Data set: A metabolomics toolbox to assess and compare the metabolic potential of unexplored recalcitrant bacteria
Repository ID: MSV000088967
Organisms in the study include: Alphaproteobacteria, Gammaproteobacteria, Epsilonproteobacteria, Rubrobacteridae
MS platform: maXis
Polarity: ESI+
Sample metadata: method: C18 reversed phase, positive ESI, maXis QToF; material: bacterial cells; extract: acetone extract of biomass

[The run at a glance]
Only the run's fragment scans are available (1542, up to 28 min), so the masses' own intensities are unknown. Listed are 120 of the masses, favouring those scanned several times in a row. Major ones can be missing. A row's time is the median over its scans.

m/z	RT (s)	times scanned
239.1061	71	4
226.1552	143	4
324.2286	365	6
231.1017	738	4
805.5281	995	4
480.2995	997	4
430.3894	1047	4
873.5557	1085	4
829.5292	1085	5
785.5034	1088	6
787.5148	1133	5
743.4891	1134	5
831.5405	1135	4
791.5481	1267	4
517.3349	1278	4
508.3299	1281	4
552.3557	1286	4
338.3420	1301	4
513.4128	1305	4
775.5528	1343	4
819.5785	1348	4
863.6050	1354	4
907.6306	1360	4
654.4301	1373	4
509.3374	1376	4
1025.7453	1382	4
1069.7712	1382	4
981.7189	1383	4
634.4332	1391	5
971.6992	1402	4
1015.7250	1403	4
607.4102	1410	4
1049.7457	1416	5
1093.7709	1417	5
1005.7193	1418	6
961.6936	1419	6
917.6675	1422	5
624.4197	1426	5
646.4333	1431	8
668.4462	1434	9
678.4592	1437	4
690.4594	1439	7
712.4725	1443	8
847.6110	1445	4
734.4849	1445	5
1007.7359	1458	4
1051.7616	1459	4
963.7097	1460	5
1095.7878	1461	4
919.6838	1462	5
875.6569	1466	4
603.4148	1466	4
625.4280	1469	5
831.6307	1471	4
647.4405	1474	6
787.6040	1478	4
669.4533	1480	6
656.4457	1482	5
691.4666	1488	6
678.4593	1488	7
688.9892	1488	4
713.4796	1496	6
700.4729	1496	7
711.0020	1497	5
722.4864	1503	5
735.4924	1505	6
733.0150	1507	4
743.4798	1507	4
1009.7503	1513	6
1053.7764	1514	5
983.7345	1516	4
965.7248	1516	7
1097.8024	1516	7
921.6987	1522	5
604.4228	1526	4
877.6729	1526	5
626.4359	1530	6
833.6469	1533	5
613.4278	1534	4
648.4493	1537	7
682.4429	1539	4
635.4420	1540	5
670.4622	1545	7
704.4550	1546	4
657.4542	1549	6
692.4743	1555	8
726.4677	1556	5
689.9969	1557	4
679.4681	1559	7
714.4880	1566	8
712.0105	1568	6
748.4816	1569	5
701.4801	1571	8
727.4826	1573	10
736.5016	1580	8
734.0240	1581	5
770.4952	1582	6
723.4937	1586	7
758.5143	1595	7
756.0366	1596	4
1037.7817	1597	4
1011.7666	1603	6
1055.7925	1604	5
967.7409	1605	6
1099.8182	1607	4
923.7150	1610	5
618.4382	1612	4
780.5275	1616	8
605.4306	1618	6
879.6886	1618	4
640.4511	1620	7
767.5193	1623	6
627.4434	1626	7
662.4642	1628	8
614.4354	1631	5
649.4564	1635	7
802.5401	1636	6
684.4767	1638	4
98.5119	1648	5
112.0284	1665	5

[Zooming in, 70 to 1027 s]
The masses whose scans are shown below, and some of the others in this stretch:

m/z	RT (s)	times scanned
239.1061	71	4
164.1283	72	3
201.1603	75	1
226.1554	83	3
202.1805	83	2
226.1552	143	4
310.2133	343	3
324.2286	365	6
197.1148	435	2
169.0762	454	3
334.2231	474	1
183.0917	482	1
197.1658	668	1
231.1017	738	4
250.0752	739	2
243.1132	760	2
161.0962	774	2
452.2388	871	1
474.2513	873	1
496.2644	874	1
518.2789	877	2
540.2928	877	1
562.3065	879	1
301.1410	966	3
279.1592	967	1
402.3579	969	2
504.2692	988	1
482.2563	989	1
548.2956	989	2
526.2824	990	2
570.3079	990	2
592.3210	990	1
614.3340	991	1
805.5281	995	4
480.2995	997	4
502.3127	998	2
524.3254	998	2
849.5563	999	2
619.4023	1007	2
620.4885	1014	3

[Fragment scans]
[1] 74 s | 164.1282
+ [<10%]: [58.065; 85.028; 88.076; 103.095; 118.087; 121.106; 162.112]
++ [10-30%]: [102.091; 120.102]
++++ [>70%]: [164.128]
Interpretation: Likely tris(2-hydroxyethyl)-methylazanium, C[N+](CCO)(CCO)CCO (C7H18NO3, [M]+). (p = 0.72). Class: Organonitrogen compounds.
Possible structures for C7H18NO3 [M]+ (probability):
  tris(2-hydroxyethyl)-methylazanium, C[N+](CCO)(CCO)CCO (72%)
  other (28%)
Annotated peaks:
  m/z 164.128 C7H18NO3+ precursor
  m/z 120.102 C5H14NO2+ loss of C2H4O
  m/z 118.087 C5H12NO2+ loss of C2H6O
  m/z 102.091 C5H12NO+ loss of C2H6O2
  m/z 88.076 C4H10NO+ loss of C3H8O2
  m/z 85.028 C4H5O2+
  m/z 58.065 C3H8N+ loss of C4H10O3

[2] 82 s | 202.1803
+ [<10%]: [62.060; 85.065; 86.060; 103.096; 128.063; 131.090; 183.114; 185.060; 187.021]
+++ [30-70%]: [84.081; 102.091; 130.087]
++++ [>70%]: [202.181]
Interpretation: Ion C11H24NO2+, likely [M+H]+ of C11H23NO2; structure open. (p = 0.97).
Possible structures for C11H23NO2 [M+H]+ (probability):
  4-Hydroxy-1-(2-hydroxyethyl)-2,2,6,6-tetramethylpiperidine, CC1(C)CC(O)CC(C)(C)N1CCO (44%)
  other (56%)
Annotated peaks:
  m/z 202.181 C11H24NO2+ precursor
  m/z 130.087 C6H12NO2+ loss of C5H12
  m/z 102.091 C5H12NO+ loss of C6H12O
  m/z 86.060 C4H8NO+ loss of C7H16O
  m/z 85.065 C5H9O+ loss of C6H15NO
  m/z 84.081 C5H10N+ loss of C6H14O2
  m/z 62.060 C2H8NO+ loss of C9H16O

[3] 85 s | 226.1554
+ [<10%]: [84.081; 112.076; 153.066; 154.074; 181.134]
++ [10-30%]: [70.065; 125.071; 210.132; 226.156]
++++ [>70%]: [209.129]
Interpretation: Ion C11H20N3O2+, likely [M+H]+ of C11H19N3O2; structure open. (p = 0.82). Class: Carboxylic acids and derivatives.
Annotated peaks:
  m/z 226.156 C11H20N3O2+ precursor
  m/z 209.129 C11H17N2O2+ loss of NH3
  m/z 181.134 C10H17N2O+ loss of CH3NO
  m/z 153.066 C7H9N2O2+ loss of C4H11N
  m/z 125.071 C6H9N2O+ loss of C5H11NO
  m/z 84.081 C5H10N+ loss of C6H10N2O2
  m/z 70.065 C4H8N+ loss of C7H12N2O2

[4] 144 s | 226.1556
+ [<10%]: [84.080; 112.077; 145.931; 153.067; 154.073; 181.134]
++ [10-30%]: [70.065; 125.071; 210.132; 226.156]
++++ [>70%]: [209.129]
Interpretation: Ion C11H20N3O2+, likely [M+H]+ of C11H19N3O2; structure open. (p = 0.82). Class: Carboxylic acids and derivatives.
Annotated peaks:
  m/z 226.156 C11H20N3O2+ precursor
  m/z 209.129 C11H17N2O2+ loss of NH3
  m/z 181.134 C10H17N2O+ loss of CH3NO
  m/z 125.071 C6H9N2O+ loss of C5H11NO
  m/z 70.065 C4H8N+ loss of C7H12N2O2

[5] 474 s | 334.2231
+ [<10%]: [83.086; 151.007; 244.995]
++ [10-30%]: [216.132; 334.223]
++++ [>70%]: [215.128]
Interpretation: Tentative formulas, best first: C16H32NO6+, score 0.39.

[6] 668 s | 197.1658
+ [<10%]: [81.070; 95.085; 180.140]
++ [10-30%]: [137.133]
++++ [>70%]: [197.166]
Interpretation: Ion C11H21N2O+, likely [M+H]+ of C11H20N2O; structure open. (p = 0.90).
Possible structures for C11H20N2O [M+H]+ (probability):
  (5-amino-1,3,3-trimethylcyclohexyl)methyl cyanate, CC1(C)CC(N)CC(C)(COC#N)C1 (12%)
  (5-isocyanato-1,3,3-trimethylcyclohexyl)methanamine, CC1(C)CC(N=C=O)CC(C)(CN)C1 (7%)
  [3-(aminomethyl)-3,5,5-trimethylcyclohexyl] cyanate, CC1(C)CC(OC#N)CC(C)(CN)C1 (5%)
  other (76%)
Annotated peaks:
  m/z 197.166 C11H21N2O+ precursor
  m/z 137.133 C10H17+ loss of CH4N2O
  m/z 95.085 C7H11+ loss of C4H10N2O
  m/z 81.070 C6H9+ loss of C5H12N2O

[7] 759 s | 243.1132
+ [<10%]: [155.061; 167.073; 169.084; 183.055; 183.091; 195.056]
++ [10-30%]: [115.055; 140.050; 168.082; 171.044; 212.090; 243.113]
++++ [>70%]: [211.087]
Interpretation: The ion is C14H15N2O2+. (p = 0.99).
Annotated peaks:
  m/z 243.113 C14H15N2O2+ precursor
  m/z 211.087 C13H11N2O+ loss of CH4O
  m/z 195.056 C12H7N2O+
  m/z 183.091 C12H11N2+ loss of C2H4O2
  m/z 183.055 C11H7N2O+ loss of C3H8O
  m/z 171.044 C11H7O2+ loss of C3H8N2
  m/z 168.082 C12H10N+ loss of C2H5NO2
  m/z 155.061 C10H7N2+ loss of C4H8O2
  m/z 140.050 C10H6N+ loss of C4H9NO2
  m/z 115.055 C9H7+ loss of C5H8N2O2

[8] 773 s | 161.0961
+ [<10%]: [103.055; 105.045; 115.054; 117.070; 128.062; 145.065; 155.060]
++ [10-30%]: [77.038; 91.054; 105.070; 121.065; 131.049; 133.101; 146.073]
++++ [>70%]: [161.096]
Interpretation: The ion is C11H13O+. (p = 1.00).
Annotated peaks:
  m/z 161.096 C11H13O+ precursor
  m/z 146.073 C10H10O+•
  m/z 145.065 C10H9O+ loss of CH4
  m/z 133.101 C10H13+ loss of CO
  m/z 131.049 C9H7O+ loss of C2H6
  m/z 128.062 C10H8+•
  m/z 121.065 C8H9O+ loss of C3H4
  m/z 117.070 C9H9+ loss of C2H4O
  m/z 115.054 C9H7+ loss of C2H6O
  m/z 105.070 C8H9+ loss of C3H4O
  m/z 103.055 C8H7+ loss of C3H6O
  m/z 91.054 C7H7+ loss of C4H6O
  m/z 77.038 C6H5+ loss of C5H8O

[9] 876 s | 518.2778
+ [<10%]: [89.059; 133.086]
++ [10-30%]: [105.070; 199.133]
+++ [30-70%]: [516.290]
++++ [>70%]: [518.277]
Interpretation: Low-mass fragments fit 105.070 C8H9+, 89.059 C4H9O2+. Often a marker: 89.059 (polyethylene glycol unit); isomers are possible.

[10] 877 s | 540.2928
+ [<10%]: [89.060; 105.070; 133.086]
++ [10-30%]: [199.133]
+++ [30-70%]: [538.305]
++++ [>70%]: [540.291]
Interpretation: Low-mass fragments fit 133.086 C6H13O3+, 105.070 C8H9+, 89.060 C4H9O2+.

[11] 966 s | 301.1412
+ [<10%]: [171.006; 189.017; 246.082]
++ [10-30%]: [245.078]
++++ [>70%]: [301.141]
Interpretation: Ion C16H22NaO4+, likely [M+Na]+ of C16H22O4; structure open. (p = 0.90).
Annotated peaks:
  m/z 301.141 C16H22NaO4+ precursor
  m/z 245.078 C12H14NaO4+ loss of C4H8

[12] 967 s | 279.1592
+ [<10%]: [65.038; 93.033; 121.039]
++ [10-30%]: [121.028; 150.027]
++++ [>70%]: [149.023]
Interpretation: Elutes with scan 11, and the two masses fit one molecule, C16H22O4, as [M+Na]+ there and [M+H]+ here. That would make the ion C16H23O4+.
Annotated peaks:
  m/z 149.023 C8H5O3+ loss of C8H18O
  m/z 121.028 C7H5O2+ loss of C9H18O2
  m/z 65.038 C5H5+

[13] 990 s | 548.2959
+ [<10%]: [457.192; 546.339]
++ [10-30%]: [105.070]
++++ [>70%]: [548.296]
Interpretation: Ion formula probably C24H48NNaO9P+. This ion alone may not settle the call. (p = 0.58).
Annotated peaks:
  m/z 548.296 C24H48NNaO9P+ precursor
  m/z 105.070 C8H9+

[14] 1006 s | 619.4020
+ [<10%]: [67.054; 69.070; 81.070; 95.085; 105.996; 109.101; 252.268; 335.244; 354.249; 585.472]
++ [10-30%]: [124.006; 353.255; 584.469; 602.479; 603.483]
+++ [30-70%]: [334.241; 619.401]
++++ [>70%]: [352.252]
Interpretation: Low-mass fragments fit 95.085 C7H11+, 81.070 C6H9+, 69.070 C5H9+.

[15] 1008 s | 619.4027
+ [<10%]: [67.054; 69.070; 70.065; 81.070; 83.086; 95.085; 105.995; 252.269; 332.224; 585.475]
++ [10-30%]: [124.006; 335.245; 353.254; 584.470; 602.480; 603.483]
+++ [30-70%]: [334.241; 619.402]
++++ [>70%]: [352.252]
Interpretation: Low-mass fragments fit 95.085 C7H11+, 81.070 C6H9+, 69.070 C5H9+, 67.054 C5H7+.

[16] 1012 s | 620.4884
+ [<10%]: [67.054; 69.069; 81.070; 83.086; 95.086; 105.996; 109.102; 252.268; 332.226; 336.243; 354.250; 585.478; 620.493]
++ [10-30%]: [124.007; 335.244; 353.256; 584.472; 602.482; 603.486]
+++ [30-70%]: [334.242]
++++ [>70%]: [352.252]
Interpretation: Ion C34H70NO6S+, likely [M+H]+ of C34H69NO6S; structure open. (p = 0.97). Class: Fatty Acyls.
Annotated peaks:
  m/z 620.493 C34H70NO6S+ precursor
  m/z 602.482 C34H68NO5S+ loss of H2O
  m/z 584.472 C34H66NO4S+ loss of 2 H2O
  m/z 352.252 C17H38NO4S+
  m/z 334.242 C17H36NO3S+
  m/z 252.268 C17H34N+
  m/z 124.007 C2H6NO3S+
  m/z 109.102 C8H13+
  m/z 105.996 C2H4NO2S+
  m/z 95.086 C7H11+
  m/z 81.070 C6H9+
  m/z 69.069 C5H9+
  m/z 67.054 C5H7+

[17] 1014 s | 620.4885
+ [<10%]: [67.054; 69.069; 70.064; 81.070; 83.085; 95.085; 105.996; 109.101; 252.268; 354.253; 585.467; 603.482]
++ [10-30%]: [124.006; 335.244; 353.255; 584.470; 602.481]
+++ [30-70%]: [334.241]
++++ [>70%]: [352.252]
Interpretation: Ion C34H70NO6S+, likely [M+H]+ of C34H69NO6S; structure open. (p = 0.97). Class: Fatty Acyls.
Annotated peaks:
  m/z 602.481 C34H68NO5S+ loss of H2O
  m/z 584.470 C34H66NO4S+ loss of 2 H2O
  m/z 352.252 C17H38NO4S+
  m/z 334.241 C17H36NO3S+
  m/z 252.268 C17H34N+
  m/z 124.006 C2H6NO3S+
  m/z 109.101 C8H13+
  m/z 105.996 C2H4NO2S+
  m/z 95.085 C7H11+
  m/z 83.085 C6H11+
  m/z 81.070 C6H9+
  m/z 69.069 C5H9+
  m/z 67.054 C5H7+

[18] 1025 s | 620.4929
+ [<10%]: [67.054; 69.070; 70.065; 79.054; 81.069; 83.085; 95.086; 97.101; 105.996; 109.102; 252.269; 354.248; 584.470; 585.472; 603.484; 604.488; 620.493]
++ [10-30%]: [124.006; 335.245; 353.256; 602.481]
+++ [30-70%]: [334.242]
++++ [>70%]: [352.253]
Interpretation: Losses from the precursor: H2O to 602.481. Low-mass fragments fit 95.086 C7H11+, 83.085 C6H11+, 81.069 C6H9+, 69.070 C5H9+, 67.054 C5H7+.

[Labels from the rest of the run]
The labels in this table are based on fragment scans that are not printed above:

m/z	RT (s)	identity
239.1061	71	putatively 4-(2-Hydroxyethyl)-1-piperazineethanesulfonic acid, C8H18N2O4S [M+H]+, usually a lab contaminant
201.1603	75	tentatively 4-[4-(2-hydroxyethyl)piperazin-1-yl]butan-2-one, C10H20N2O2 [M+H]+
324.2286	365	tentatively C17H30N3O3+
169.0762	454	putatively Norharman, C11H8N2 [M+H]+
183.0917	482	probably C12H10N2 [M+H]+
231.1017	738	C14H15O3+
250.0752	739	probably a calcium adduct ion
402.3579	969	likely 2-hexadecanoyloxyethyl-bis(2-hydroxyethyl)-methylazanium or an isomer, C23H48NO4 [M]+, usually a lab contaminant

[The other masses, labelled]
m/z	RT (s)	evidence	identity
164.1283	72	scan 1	likely tris(2-hydroxyethyl)-methylazanium, C7H18NO3 [M]+, usually a lab contaminant
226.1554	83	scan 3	probably C11H19N3O2 [M+H]+
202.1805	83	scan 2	probably C11H23NO2 [M+H]+
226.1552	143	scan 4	probably C11H19N3O2 [M+H]+
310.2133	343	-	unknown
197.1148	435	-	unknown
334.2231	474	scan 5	unknown
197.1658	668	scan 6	probably C11H20N2O [M+H]+
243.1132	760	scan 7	C14H15N2O2+
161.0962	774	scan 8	C11H13O+
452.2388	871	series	probably a PEG-type polymer or detergent, in a series 44.026 Da apart in neutral mass
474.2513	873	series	probably a PEG-type polymer or detergent, in a series 44.026 Da apart in neutral mass
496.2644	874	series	probably a PEG-type polymer or detergent, in a series 44.026 Da apart in neutral mass
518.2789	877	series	probably a PEG-type polymer or detergent, in a series 44.026 Da apart in neutral mass
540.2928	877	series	probably a PEG-type polymer or detergent, in a series 44.026 Da apart in neutral mass
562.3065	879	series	probably a PEG-type polymer or detergent, in a series 44.026 Da apart in neutral mass
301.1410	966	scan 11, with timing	probably [M+Na]+ of the molecule that gives 279.1592 (C16H22O4)
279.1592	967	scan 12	probably C16H22O4 [M+H]+
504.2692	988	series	probably a PEG-type polymer or detergent, in a series 44.026 Da apart in neutral mass
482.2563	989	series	probably a PEG-type polymer or detergent, in a series 44.026 Da apart in neutral mass
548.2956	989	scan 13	tentatively C24H48NNaO9P+, in a PEG-type series, so probably a contaminant
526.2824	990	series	probably a PEG-type polymer or detergent, in a series 44.026 Da apart in neutral mass
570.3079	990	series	probably a PEG-type polymer or detergent, in a series 44.026 Da apart in neutral mass
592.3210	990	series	probably a PEG-type polymer or detergent, in a series 44.026 Da apart in neutral mass
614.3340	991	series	probably a PEG-type polymer or detergent, in a series 44.026 Da apart in neutral mass
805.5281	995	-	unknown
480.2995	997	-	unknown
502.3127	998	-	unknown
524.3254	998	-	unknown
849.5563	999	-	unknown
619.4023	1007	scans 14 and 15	unknown
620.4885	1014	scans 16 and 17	probably C34H69NO6S [M+H]+

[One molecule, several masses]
- At 967 s, 2 masses probably come from one molecule, C16H22O4: 279.1592 [M+H]+ and 301.1410 [M+Na]+.